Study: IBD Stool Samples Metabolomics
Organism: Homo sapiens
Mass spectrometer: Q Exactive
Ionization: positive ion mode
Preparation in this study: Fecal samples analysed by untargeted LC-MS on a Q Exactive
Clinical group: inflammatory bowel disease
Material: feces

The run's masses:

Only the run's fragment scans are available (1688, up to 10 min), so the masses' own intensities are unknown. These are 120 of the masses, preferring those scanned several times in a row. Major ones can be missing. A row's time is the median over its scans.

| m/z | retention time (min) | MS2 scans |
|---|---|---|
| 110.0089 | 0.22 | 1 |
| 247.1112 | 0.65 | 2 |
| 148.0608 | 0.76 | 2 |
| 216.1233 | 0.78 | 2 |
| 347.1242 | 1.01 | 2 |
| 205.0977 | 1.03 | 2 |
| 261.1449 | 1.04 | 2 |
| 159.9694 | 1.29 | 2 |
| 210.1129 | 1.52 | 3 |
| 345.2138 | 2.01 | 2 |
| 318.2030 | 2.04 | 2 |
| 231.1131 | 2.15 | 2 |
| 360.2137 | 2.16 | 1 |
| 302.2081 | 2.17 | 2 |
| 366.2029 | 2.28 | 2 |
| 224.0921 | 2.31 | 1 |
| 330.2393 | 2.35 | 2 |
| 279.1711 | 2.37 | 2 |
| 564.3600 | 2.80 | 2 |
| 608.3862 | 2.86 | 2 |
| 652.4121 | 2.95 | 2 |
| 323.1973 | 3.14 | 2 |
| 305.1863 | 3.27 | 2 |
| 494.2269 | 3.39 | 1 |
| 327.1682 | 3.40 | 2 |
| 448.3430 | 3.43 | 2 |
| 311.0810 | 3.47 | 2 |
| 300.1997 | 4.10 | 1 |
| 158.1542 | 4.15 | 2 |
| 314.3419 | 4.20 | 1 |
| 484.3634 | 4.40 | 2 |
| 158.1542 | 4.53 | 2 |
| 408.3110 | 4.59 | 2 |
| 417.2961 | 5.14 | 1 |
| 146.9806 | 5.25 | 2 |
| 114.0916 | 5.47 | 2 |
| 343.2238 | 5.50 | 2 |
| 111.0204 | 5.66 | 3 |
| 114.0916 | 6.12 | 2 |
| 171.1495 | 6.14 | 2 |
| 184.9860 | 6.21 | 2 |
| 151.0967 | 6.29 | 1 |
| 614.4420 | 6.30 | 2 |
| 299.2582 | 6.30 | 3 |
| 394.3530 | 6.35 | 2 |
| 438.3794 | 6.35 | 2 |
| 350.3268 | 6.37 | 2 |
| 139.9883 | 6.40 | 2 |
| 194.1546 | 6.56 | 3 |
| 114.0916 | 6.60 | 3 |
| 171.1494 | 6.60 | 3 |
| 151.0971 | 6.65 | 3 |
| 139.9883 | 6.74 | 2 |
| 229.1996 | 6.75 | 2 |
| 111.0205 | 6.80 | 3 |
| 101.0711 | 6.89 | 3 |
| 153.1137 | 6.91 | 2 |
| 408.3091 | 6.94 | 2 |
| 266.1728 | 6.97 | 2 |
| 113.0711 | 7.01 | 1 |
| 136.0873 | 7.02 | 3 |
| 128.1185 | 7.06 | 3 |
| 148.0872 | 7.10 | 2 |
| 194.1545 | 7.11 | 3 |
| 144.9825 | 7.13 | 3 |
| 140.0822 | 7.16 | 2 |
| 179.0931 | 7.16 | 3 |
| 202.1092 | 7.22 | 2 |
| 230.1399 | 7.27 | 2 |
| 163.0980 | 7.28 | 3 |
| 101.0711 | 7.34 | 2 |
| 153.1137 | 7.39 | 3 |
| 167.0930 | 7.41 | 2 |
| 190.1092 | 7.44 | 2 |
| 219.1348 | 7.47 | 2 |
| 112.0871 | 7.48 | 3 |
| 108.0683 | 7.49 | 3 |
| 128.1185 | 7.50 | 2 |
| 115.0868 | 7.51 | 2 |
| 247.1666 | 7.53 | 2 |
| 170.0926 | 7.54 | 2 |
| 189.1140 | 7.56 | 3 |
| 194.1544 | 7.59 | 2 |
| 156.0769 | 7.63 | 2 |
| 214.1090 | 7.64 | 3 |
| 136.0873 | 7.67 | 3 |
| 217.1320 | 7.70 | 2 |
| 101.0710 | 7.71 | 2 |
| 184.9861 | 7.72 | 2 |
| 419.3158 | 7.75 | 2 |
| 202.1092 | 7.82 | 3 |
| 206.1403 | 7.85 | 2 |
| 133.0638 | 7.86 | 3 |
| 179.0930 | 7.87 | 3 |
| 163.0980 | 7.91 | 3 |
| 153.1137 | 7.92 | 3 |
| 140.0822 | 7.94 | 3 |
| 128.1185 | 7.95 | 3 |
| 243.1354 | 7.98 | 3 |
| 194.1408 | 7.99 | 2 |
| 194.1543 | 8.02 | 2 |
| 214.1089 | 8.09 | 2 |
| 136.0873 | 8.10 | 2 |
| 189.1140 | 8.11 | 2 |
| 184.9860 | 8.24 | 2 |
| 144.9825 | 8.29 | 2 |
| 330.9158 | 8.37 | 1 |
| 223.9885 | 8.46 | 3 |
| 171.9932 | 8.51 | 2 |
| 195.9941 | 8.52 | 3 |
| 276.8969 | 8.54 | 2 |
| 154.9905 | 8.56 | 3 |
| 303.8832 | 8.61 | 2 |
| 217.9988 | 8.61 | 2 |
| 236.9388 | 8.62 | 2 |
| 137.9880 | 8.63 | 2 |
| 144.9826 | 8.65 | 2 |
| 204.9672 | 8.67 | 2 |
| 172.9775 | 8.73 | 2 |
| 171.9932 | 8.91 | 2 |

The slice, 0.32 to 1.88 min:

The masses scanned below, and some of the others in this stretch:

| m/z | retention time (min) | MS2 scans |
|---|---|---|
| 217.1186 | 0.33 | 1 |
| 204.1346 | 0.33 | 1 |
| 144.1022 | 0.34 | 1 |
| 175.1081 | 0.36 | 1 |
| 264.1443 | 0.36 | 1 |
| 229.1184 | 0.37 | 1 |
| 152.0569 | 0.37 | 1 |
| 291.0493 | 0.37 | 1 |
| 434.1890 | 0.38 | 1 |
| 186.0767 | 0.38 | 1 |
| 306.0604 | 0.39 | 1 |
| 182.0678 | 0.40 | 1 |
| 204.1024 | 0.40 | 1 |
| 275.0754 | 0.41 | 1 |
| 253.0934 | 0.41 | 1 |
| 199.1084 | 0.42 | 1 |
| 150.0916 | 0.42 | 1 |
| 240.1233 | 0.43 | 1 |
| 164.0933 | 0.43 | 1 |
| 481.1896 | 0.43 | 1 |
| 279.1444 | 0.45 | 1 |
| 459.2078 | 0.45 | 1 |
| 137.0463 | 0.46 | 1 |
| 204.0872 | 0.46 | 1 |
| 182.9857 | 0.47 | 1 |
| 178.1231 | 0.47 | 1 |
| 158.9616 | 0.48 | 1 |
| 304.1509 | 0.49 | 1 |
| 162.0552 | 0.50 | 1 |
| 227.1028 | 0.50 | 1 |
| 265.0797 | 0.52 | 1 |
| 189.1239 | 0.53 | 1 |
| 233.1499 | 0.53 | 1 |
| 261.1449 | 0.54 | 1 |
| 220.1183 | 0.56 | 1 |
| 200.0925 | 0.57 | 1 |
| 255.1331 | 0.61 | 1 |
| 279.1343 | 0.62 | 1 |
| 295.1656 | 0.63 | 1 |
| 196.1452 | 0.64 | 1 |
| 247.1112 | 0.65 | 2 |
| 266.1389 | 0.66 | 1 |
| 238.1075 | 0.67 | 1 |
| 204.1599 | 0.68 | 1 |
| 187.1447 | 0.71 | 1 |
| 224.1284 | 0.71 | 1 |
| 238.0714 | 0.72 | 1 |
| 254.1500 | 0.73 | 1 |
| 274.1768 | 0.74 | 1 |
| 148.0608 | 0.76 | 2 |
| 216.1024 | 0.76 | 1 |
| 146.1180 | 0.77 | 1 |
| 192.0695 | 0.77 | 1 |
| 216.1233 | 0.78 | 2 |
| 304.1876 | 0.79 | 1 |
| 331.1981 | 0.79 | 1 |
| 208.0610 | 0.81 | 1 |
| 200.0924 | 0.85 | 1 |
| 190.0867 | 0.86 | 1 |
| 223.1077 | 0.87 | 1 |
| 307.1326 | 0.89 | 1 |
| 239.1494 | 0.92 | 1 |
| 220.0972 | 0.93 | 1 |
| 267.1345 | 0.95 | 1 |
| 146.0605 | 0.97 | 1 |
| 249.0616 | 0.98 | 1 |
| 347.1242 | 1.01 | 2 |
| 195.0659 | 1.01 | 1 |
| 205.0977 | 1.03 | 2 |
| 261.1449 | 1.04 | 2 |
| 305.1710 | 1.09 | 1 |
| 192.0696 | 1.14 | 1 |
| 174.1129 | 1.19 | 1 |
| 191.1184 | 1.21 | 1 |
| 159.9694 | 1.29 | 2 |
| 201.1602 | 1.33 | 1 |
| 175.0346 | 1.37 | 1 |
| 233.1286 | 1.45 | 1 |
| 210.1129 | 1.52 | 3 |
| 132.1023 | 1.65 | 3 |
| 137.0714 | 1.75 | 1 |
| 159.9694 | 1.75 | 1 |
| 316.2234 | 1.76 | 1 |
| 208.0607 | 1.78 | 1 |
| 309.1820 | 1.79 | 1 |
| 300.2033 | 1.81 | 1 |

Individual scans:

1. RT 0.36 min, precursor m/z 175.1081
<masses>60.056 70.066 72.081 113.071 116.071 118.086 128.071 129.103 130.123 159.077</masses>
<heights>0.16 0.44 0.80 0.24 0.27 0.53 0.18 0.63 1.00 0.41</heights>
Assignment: Precursor loses CH2O2 to 129.103. Likely Gly-Val, CC(C)C(NC(=O)CN)C(=O)O or a close isomer (C7H14N2O3, [M+H]+). Estimated probability 0.85. Likely class: Carboxylic acids and derivatives.

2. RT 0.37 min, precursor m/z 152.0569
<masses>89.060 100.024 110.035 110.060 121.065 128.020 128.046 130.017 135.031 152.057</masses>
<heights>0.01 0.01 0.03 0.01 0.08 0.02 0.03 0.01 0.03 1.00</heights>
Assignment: Precursor loses NH3 to 135.031. Fragment formulas: 135.031 C5H3N4O+, 110.035 C4H4N3O+. Composition C5H6N5O+; not identified further.

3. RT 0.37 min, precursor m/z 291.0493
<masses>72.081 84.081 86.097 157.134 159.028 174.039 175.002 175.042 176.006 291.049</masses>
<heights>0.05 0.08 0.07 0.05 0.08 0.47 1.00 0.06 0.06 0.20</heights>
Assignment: Tentatively Deoxyinosine, O=c1[nH]cnc2c1ncn2C1CC(O)C(CO)O1 or a related isomer (C10H12N4O4, [M+K]+). This ion alone may not settle the call. Estimated probability 0.57.

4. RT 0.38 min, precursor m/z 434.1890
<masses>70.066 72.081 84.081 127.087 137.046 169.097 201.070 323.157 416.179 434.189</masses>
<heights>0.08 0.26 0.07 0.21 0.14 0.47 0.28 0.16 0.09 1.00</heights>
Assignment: Precursor loses H2O to 416.179. Assigned ions: 169.097 C8H13N2O2+, 127.087 C6H11N2O+, 72.081 C4H10N+. Likely formula C17H31N5O4S2 ([M+H]+, ion C17H32N5O4S2+). Estimated probability 0.87. Likely class: Carboxylic acids and derivatives.

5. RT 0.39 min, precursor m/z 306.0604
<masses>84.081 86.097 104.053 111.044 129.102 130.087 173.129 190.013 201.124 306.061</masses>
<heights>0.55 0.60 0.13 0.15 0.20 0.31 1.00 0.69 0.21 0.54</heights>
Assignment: Assigned product ions: 130.087 C6H12NO2+, 111.044 C6H7O2+, 84.081 C5H10N+. Likely formula C10H13N5O4 ([M+K]+, ion C10H13KN5O4+). Estimated probability 0.88.
Possible structures for C10H13N5O4 [M+K]+ (probability): 0.17 2'-Deoxyguanosine, N=c1nc(O)c2ncn(C3CC(O)C(CO)O3)c2[nH]1 | 0.05 Nc1nc(=O)c2ncn(C3OC(CO)CC3O)c2[nH]1 | 0.78 not listed

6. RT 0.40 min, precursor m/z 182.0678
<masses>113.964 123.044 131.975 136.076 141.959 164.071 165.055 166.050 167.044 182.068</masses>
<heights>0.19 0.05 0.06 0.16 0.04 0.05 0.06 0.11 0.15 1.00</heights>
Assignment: Ion formula probably C6H8N5O2+. A better scan would help confirm this.

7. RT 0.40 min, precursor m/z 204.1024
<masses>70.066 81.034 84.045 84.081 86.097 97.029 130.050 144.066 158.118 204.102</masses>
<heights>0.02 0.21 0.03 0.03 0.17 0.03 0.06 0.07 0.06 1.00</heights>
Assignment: Ion formula probably C12H14NO2+. A better scan would help confirm this.

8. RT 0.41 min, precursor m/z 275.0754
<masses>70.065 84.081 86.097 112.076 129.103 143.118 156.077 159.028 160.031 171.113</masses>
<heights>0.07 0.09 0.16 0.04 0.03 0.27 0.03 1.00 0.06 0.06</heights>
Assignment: Appears at about the same time as scan 3, and the two masses fit one molecule, C10H12N4O4, as [M+K]+ there and [M+Na]+ here. Likely Deoxyinosine, O=c1[nH]cnc2c1ncn2C1CC(O)C(CO)O1 (C10H12N4O4, [M+Na]+). Estimated probability 0.74. Likely class: Purine nucleosides.
Possible structures for C10H12N4O4 [M+Na]+ (probability): 0.74 Deoxyinosine, O=c1[nH]cnc2c1ncn2C1CC(O)C(CO)O1 | 0.26 not listed

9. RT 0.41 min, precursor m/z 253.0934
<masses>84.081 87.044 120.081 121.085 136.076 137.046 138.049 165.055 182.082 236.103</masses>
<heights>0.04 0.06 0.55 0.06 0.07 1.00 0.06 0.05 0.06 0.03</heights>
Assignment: Elutes with scan 8, and together they fit one molecule, C10H12N4O4, as [M+Na]+ there and [M+H]+ here. Likely Deoxyinosine, O=c1[nH]cnc2c1ncn2C1CC(O)C(CO)O1 (C10H12N4O4, [M+H]+). Estimated probability 0.74. Likely class: Purine nucleosides.
Possible structures for C10H12N4O4 [M+H]+ (probability): 0.74 Deoxyinosine, O=c1[nH]cnc2c1ncn2C1CC(O)C(CO)O1 | 0.26 not listed

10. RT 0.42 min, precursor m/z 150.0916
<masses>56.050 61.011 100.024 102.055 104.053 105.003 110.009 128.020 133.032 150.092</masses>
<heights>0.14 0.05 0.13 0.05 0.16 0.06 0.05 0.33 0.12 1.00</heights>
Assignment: Ion formula probably C9H12NO+. This ion alone may not settle the call.

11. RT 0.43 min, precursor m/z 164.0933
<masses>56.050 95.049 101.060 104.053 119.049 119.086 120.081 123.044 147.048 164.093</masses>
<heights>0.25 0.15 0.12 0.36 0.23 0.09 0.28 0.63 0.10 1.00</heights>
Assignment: Ion formula probably C7H10N5+.

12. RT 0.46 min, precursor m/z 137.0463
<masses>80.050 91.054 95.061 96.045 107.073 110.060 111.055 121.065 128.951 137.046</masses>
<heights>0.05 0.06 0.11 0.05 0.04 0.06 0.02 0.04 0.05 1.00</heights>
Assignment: Ion formula probably C5H5N4O+.

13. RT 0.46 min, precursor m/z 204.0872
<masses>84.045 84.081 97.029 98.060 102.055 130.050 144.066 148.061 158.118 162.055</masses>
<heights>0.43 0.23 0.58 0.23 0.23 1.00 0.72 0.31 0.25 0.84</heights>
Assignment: Precursor loses C2H4O2 to 144.066. Assigned ions: 144.066 C6H10NO3+, 130.050 C5H8NO3+. Likely formula C8H13NO5 ([M+H]+, ion C8H14NO5+). Estimated probability 0.80.

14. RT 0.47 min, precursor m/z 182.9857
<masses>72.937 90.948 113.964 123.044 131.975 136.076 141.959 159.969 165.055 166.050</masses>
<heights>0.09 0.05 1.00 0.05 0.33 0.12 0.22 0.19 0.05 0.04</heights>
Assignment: Likely inorganic or metal-containing ion. Estimated probability 0.80.

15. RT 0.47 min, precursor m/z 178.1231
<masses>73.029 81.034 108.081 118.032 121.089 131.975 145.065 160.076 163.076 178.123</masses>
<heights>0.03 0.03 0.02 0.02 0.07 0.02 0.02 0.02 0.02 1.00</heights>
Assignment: Likely formula C11H15NO ([M+H]+, ion C11H16NO+). Estimated probability 0.86.
Possible structures for C11H15NO [M+H]+ (probability): 0.26 4-(Diethylamino)benzaldehyde, CCN(CC)c1ccc(C=O)cc1 | 0.04 CCC(=O)c1c(C)cc2n1CCC2 | 0.70 not listed

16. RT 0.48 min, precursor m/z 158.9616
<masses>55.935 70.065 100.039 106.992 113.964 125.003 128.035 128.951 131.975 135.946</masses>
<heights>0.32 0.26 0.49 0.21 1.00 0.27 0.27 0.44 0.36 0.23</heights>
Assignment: Likely salt cluster ion. Estimated probability 0.96.

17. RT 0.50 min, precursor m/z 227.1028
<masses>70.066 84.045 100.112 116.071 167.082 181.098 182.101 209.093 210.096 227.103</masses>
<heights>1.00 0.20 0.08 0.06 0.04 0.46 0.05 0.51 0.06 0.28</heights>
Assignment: Precursor loses H2O to 209.093, CH2O2 to 181.098. Fragment formulas: 209.093 C10H13N2O3+, 181.098 C9H13N2O2+, 84.045 C4H6NO+, 70.066 C4H8N+. Likely Cyclo(Pro-Glu), O=C(O)CCC1NC(=O)C2CCCN2C1=O or a close isomer (C10H14N2O4, [M+H]+). Estimated probability 0.73. Likely class: Carboxylic acids and derivatives.

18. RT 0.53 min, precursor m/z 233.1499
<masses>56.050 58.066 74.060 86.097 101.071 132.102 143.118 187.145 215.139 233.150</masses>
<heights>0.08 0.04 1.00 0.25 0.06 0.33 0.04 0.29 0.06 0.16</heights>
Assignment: Precursor loses CH2O2 to 187.145. Likely formula C10H20N2O4 ([M+H]+, ion C10H21N2O4+). Estimated probability 0.99. Likely class: Carboxylic acids and derivatives.

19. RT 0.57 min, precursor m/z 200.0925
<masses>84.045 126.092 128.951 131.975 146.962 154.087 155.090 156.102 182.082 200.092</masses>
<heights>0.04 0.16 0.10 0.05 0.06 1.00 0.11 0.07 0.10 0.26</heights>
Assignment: Precursor loses CH2O2 to 154.087, C2H2O3 to 126.092. Ion formula probably C9H14NO4+. Estimated probability 0.88. Likely class: Carboxylic acids and derivatives.

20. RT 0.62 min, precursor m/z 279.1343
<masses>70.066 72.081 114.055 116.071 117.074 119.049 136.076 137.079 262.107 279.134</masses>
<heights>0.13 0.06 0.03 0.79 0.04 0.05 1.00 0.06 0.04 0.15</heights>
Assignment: [M+H]+, C14H18N2O4, C(N)(Cc1ccc(O)cc1)C(=O)N1CCCC1C(=O)O, tyrosyl-proline [level 2]. Belongs to Carboxylic acids and derivatives.

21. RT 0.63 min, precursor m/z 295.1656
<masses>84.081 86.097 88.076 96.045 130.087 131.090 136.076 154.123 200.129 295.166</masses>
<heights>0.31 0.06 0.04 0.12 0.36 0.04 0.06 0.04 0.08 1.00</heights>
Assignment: Composition C15H23N2O4+; not identified further. Estimated probability 0.92. Likely class: Carboxylic acids and derivatives.

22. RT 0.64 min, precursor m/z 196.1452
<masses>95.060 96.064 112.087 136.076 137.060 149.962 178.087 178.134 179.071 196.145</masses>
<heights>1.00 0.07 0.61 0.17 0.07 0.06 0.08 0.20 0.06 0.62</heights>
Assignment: Likely formula C10H17N3O ([M+H]+, ion C10H18N3O+). Estimated probability 0.96. Likely class: Fatty Acyls.

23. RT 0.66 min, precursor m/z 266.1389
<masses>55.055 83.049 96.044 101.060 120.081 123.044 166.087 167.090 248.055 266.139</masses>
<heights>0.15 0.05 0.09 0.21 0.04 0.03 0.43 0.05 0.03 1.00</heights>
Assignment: Ion formula probably C14H20NO4+. Estimated probability 0.83.

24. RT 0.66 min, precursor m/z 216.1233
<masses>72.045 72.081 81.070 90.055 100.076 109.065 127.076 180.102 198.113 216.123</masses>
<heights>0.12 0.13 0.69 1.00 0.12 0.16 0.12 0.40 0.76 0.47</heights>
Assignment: Likely formula C10H17NO4 ([M+H]+, ion C10H18NO4+). Estimated probability 0.95.

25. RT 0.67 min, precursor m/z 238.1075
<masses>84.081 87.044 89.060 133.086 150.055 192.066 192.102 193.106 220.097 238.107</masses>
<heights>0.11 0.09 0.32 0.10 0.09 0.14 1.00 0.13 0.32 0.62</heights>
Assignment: Assigned product ions: 192.102 C11H14NO2+, 89.060 C4H9O2+. Composition C12H16NO4+; not identified further. Estimated probability 1.00. Likely class: Carboxylic acids and derivatives.

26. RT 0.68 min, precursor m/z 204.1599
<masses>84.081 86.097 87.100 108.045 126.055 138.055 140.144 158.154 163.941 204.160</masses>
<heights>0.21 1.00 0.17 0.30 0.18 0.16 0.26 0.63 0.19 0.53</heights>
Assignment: Composition C10H22NO3+; not identified further. Estimated probability 0.99. Likely class: Carboxylic acids and derivatives.

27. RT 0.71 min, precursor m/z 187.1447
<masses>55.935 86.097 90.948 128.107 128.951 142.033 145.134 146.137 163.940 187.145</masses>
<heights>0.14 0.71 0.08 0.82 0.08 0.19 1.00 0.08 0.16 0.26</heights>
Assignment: Fragments: 145.134 C7H17N2O+, 128.107 C7H14NO+, 86.097 C5H12N+. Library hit: N-(5-acetamidopentyl)acetamide; C9H18N2O2; [M+H]+; CC(=O)NCCCCCNC(C)=O. A positional isomer or stereoisomer could give the same spectrum. Compound class: Organic acids and derivatives > Carboxylic acids and derivatives.

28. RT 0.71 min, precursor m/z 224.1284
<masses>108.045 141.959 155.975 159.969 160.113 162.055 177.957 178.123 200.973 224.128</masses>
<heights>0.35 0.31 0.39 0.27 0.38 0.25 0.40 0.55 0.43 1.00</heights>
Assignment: Fragments: 178.123 C11H16NO+, 162.055 C9H8NO2+, 160.113 C11H14N+, 108.045 C6H6NO+. Composition C12H18NO3+; not identified further. Estimated probability 0.98.

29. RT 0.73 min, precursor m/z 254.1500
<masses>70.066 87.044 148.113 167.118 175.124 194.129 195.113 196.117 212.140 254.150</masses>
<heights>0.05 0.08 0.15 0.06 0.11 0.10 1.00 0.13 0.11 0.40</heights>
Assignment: Assigned product ions: 212.140 C10H18N3O2+, 195.113 C10H15N2O2+, 194.129 C10H16N3O+, 175.124 C11H15N2+, 148.113 C10H14N+, 87.044 C4H7O2+. Likely formula C12H19N3O3 ([M+H]+, ion C12H20N3O3+). Estimated probability 0.93. Likely class: Carboxylic acids and derivatives.
Possible structures for C12H19N3O3 [M+H]+ (probability): 0.22 CC(=O)NCCCC1NC(=O)C2CCCN2C1=O (in silico) | 0.78 not listed

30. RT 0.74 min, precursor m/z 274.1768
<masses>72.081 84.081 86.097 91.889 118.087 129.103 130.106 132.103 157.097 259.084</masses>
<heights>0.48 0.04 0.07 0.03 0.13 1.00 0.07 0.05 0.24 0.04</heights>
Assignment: Assigned product ions: 157.097 C7H13N2O2+, 129.103 C6H13N2O+, 72.081 C4H10N+. Likely formula C12H23N3O4 ([M+H]+, ion C12H24N3O4+). Estimated probability 0.97.
Possible structures for C12H23N3O4 [M+H]+ (probability): 0.45 Gly-Val-Val, CC(C)C(NC(=O)C(NC(=O)CN)C(C)C)C(=O)O | 0.05 Val-Gly-Val, CC(C)C(N)C(=O)NCC(=O)NC(C(=O)O)C(C)C | 0.50 not listed

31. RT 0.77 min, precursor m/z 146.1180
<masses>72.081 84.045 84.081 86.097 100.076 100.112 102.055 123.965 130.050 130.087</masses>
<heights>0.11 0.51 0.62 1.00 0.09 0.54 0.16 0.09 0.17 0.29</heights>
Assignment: Fragments: 130.087 C6H12NO2+, 102.055 C4H8NO2+, 100.112 C6H14N+, 86.097 C5H12N+, 84.081 C5H10N+, 84.045 C4H6NO+. Composition C7H16NO2+; not identified further. Estimated probability 1.00. Likely class: Carboxylic acids and derivatives.

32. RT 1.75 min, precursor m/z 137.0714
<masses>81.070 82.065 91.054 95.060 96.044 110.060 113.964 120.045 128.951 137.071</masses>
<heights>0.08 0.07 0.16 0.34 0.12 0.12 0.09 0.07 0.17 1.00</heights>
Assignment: Assigned product ions: 120.045 C7H6NO+, 110.060 C6H8NO+, 96.044 C5H6NO+, 95.060 C5H7N2+, 82.065 C5H8N+, 81.070 C6H9+. Composition C7H9N2O+; not identified further. Estimated probability 0.91.

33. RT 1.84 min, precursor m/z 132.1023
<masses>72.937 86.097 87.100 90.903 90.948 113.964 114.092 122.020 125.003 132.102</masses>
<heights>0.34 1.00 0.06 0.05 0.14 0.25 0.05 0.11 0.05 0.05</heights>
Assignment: Assigned product ions: 114.092 C6H12NO+, 86.097 C5H12N+. Likely formula C6H13NO2 ([M+H]+, ion C6H14NO2+). Estimated probability 0.98. Likely class: Carboxylic acids and derivatives.
Possible structures for C6H13NO2 [M+H]+ (probability): 0.29 Leucine, CC(C)CC(N)C(=O)O | 0.12 Isoleucine, CCC(C)C(N)C(=O)O | 0.05 Norleucine, CCCCC(N)C(=O)O | 0.54 not listed

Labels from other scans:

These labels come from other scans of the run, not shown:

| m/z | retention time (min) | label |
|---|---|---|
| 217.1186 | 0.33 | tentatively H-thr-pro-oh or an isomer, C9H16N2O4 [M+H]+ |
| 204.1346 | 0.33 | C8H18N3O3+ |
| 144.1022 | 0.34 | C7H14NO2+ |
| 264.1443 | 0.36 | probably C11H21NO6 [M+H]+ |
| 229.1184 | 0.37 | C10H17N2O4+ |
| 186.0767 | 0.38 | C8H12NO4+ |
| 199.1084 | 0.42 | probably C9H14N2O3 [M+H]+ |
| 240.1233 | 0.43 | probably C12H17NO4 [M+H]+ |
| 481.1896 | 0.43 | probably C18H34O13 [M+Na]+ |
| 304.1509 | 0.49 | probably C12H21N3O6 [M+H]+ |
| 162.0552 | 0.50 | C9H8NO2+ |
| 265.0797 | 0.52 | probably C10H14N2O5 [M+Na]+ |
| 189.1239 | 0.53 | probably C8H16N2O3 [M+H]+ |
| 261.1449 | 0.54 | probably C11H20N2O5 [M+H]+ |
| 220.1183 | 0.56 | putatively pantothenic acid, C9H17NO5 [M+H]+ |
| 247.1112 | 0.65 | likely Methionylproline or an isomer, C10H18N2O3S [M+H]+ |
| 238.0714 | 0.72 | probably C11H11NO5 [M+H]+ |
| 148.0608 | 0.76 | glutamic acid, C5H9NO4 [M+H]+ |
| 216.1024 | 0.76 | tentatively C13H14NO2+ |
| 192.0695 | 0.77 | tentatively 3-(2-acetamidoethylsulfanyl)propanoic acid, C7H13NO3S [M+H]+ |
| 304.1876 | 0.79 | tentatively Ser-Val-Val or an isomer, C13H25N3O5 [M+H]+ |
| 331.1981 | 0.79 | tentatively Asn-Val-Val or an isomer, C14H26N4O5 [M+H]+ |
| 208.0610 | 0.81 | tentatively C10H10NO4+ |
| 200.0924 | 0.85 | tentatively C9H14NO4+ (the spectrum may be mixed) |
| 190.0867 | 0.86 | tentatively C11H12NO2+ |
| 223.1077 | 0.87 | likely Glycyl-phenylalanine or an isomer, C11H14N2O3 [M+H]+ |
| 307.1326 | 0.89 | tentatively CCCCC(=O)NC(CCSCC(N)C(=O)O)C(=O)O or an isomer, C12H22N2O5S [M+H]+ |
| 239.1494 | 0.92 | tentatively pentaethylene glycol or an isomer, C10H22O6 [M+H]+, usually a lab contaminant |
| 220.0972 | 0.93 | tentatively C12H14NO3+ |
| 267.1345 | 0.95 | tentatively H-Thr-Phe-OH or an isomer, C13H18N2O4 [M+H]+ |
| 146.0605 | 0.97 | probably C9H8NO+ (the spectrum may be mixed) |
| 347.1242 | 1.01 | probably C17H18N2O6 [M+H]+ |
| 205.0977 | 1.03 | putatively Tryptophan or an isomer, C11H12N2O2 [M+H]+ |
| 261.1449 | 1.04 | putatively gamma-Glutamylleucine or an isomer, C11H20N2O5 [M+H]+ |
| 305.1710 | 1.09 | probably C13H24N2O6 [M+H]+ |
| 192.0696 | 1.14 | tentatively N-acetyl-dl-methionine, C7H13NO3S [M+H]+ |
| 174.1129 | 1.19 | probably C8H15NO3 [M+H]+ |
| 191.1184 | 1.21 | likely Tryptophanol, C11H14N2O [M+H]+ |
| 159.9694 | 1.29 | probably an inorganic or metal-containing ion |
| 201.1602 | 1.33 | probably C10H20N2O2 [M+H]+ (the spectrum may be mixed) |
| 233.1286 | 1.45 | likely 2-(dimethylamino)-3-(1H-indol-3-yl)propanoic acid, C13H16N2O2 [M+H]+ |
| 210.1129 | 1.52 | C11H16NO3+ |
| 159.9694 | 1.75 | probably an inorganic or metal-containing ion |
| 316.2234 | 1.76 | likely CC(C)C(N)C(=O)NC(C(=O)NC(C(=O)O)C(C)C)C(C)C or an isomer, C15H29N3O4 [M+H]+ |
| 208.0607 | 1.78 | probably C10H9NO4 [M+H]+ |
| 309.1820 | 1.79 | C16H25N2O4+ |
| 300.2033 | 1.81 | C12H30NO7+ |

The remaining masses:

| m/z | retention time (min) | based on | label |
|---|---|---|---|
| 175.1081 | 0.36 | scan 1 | likely Gly-Val or an isomer, C7H14N2O3 [M+H]+ |
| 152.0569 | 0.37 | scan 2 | probably C5H6N5O+ |
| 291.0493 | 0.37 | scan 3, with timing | probably [M+K]+ of the molecule that gives 253.0934 (likely Deoxyinosine) |
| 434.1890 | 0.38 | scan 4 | probably C17H31N5O4S2 [M+H]+ |
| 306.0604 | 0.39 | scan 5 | probably C10H13N5O4 [M+K]+ |
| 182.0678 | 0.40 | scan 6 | tentatively C6H8N5O2+ |
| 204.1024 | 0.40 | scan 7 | tentatively C12H14NO2+ |
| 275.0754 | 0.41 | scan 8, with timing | probably [M+Na]+ of the molecule that gives 253.0934 (likely Deoxyinosine) |
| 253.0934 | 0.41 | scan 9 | likely Deoxyinosine, C10H12N4O4 [M+H]+ |
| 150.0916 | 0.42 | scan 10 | tentatively C9H12NO+ |
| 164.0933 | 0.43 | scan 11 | tentatively C7H10N5+ |
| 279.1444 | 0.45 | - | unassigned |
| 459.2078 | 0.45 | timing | probably [M+H]+ of the molecule that gives 481.1896 (C18H34O13) |
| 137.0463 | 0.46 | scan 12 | tentatively C5H5N4O+ |
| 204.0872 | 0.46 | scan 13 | probably C8H13NO5 [M+H]+ |
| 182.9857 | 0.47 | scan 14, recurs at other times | probably an inorganic or metal-containing ion (perhaps background, or a peak's tail) |
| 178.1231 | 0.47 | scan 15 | probably C11H15NO [M+H]+ |
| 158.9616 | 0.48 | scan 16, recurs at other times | probably a salt cluster ion (perhaps background, or a peak's tail) |
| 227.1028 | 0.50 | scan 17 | likely Cyclo(Pro-Glu) or an isomer, C10H14N2O4 [M+H]+ |
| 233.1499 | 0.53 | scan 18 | probably C10H20N2O4 [M+H]+ |
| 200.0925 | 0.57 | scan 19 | tentatively C9H14NO4+ |
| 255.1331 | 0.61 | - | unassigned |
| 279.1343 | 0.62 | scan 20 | putatively tyrosyl-proline, C14H18N2O4 [M+H]+ |
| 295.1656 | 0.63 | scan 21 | C15H23N2O4+ |
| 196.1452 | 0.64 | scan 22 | probably C10H17N3O [M+H]+ |
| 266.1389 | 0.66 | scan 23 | tentatively C14H20NO4+ |
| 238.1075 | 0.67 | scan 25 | C12H16NO4+ |
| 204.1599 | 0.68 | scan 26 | C10H22NO3+ |
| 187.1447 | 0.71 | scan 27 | putatively N-(5-acetamidopentyl)acetamide, C9H18N2O2 [M+H]+ |
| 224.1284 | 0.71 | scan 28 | C12H18NO3+ |
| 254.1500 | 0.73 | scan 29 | probably C12H19N3O3 [M+H]+ |
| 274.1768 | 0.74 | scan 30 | probably C12H23N3O4 [M+H]+ |
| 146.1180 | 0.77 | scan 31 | C7H16NO2+ |
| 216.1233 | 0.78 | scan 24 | probably C10H17NO4 [M+H]+ |
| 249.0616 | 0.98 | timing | probably [M+2Na-H]+ of the molecule that gives 205.0977 (putatively Tryptophan or an isomer) |
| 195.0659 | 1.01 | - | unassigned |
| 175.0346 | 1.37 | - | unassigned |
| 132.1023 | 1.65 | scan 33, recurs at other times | probably C6H13NO2 [M+H]+ (perhaps background, or a peak's tail) |
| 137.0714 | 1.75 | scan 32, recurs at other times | C7H9N2O+ (perhaps background, or a peak's tail) |

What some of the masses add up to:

- At 0.41 min, 3 masses probably come from one molecule, likely Deoxyinosine (C10H12N4O4): 253.0934 [M+H]+, 275.0754 [M+Na]+ and 291.0493 [M+K]+.
- At 0.43 min, 2 masses probably come from one molecule, C18H34O13: 481.1896 [M+Na]+ and 459.2078 [M+H]+.
- At 1.03 min, 2 masses probably come from one molecule, putatively Tryptophan or an isomer (C11H12N2O2): 205.0977 [M+H]+ and 249.0616 [M+2Na-H]+.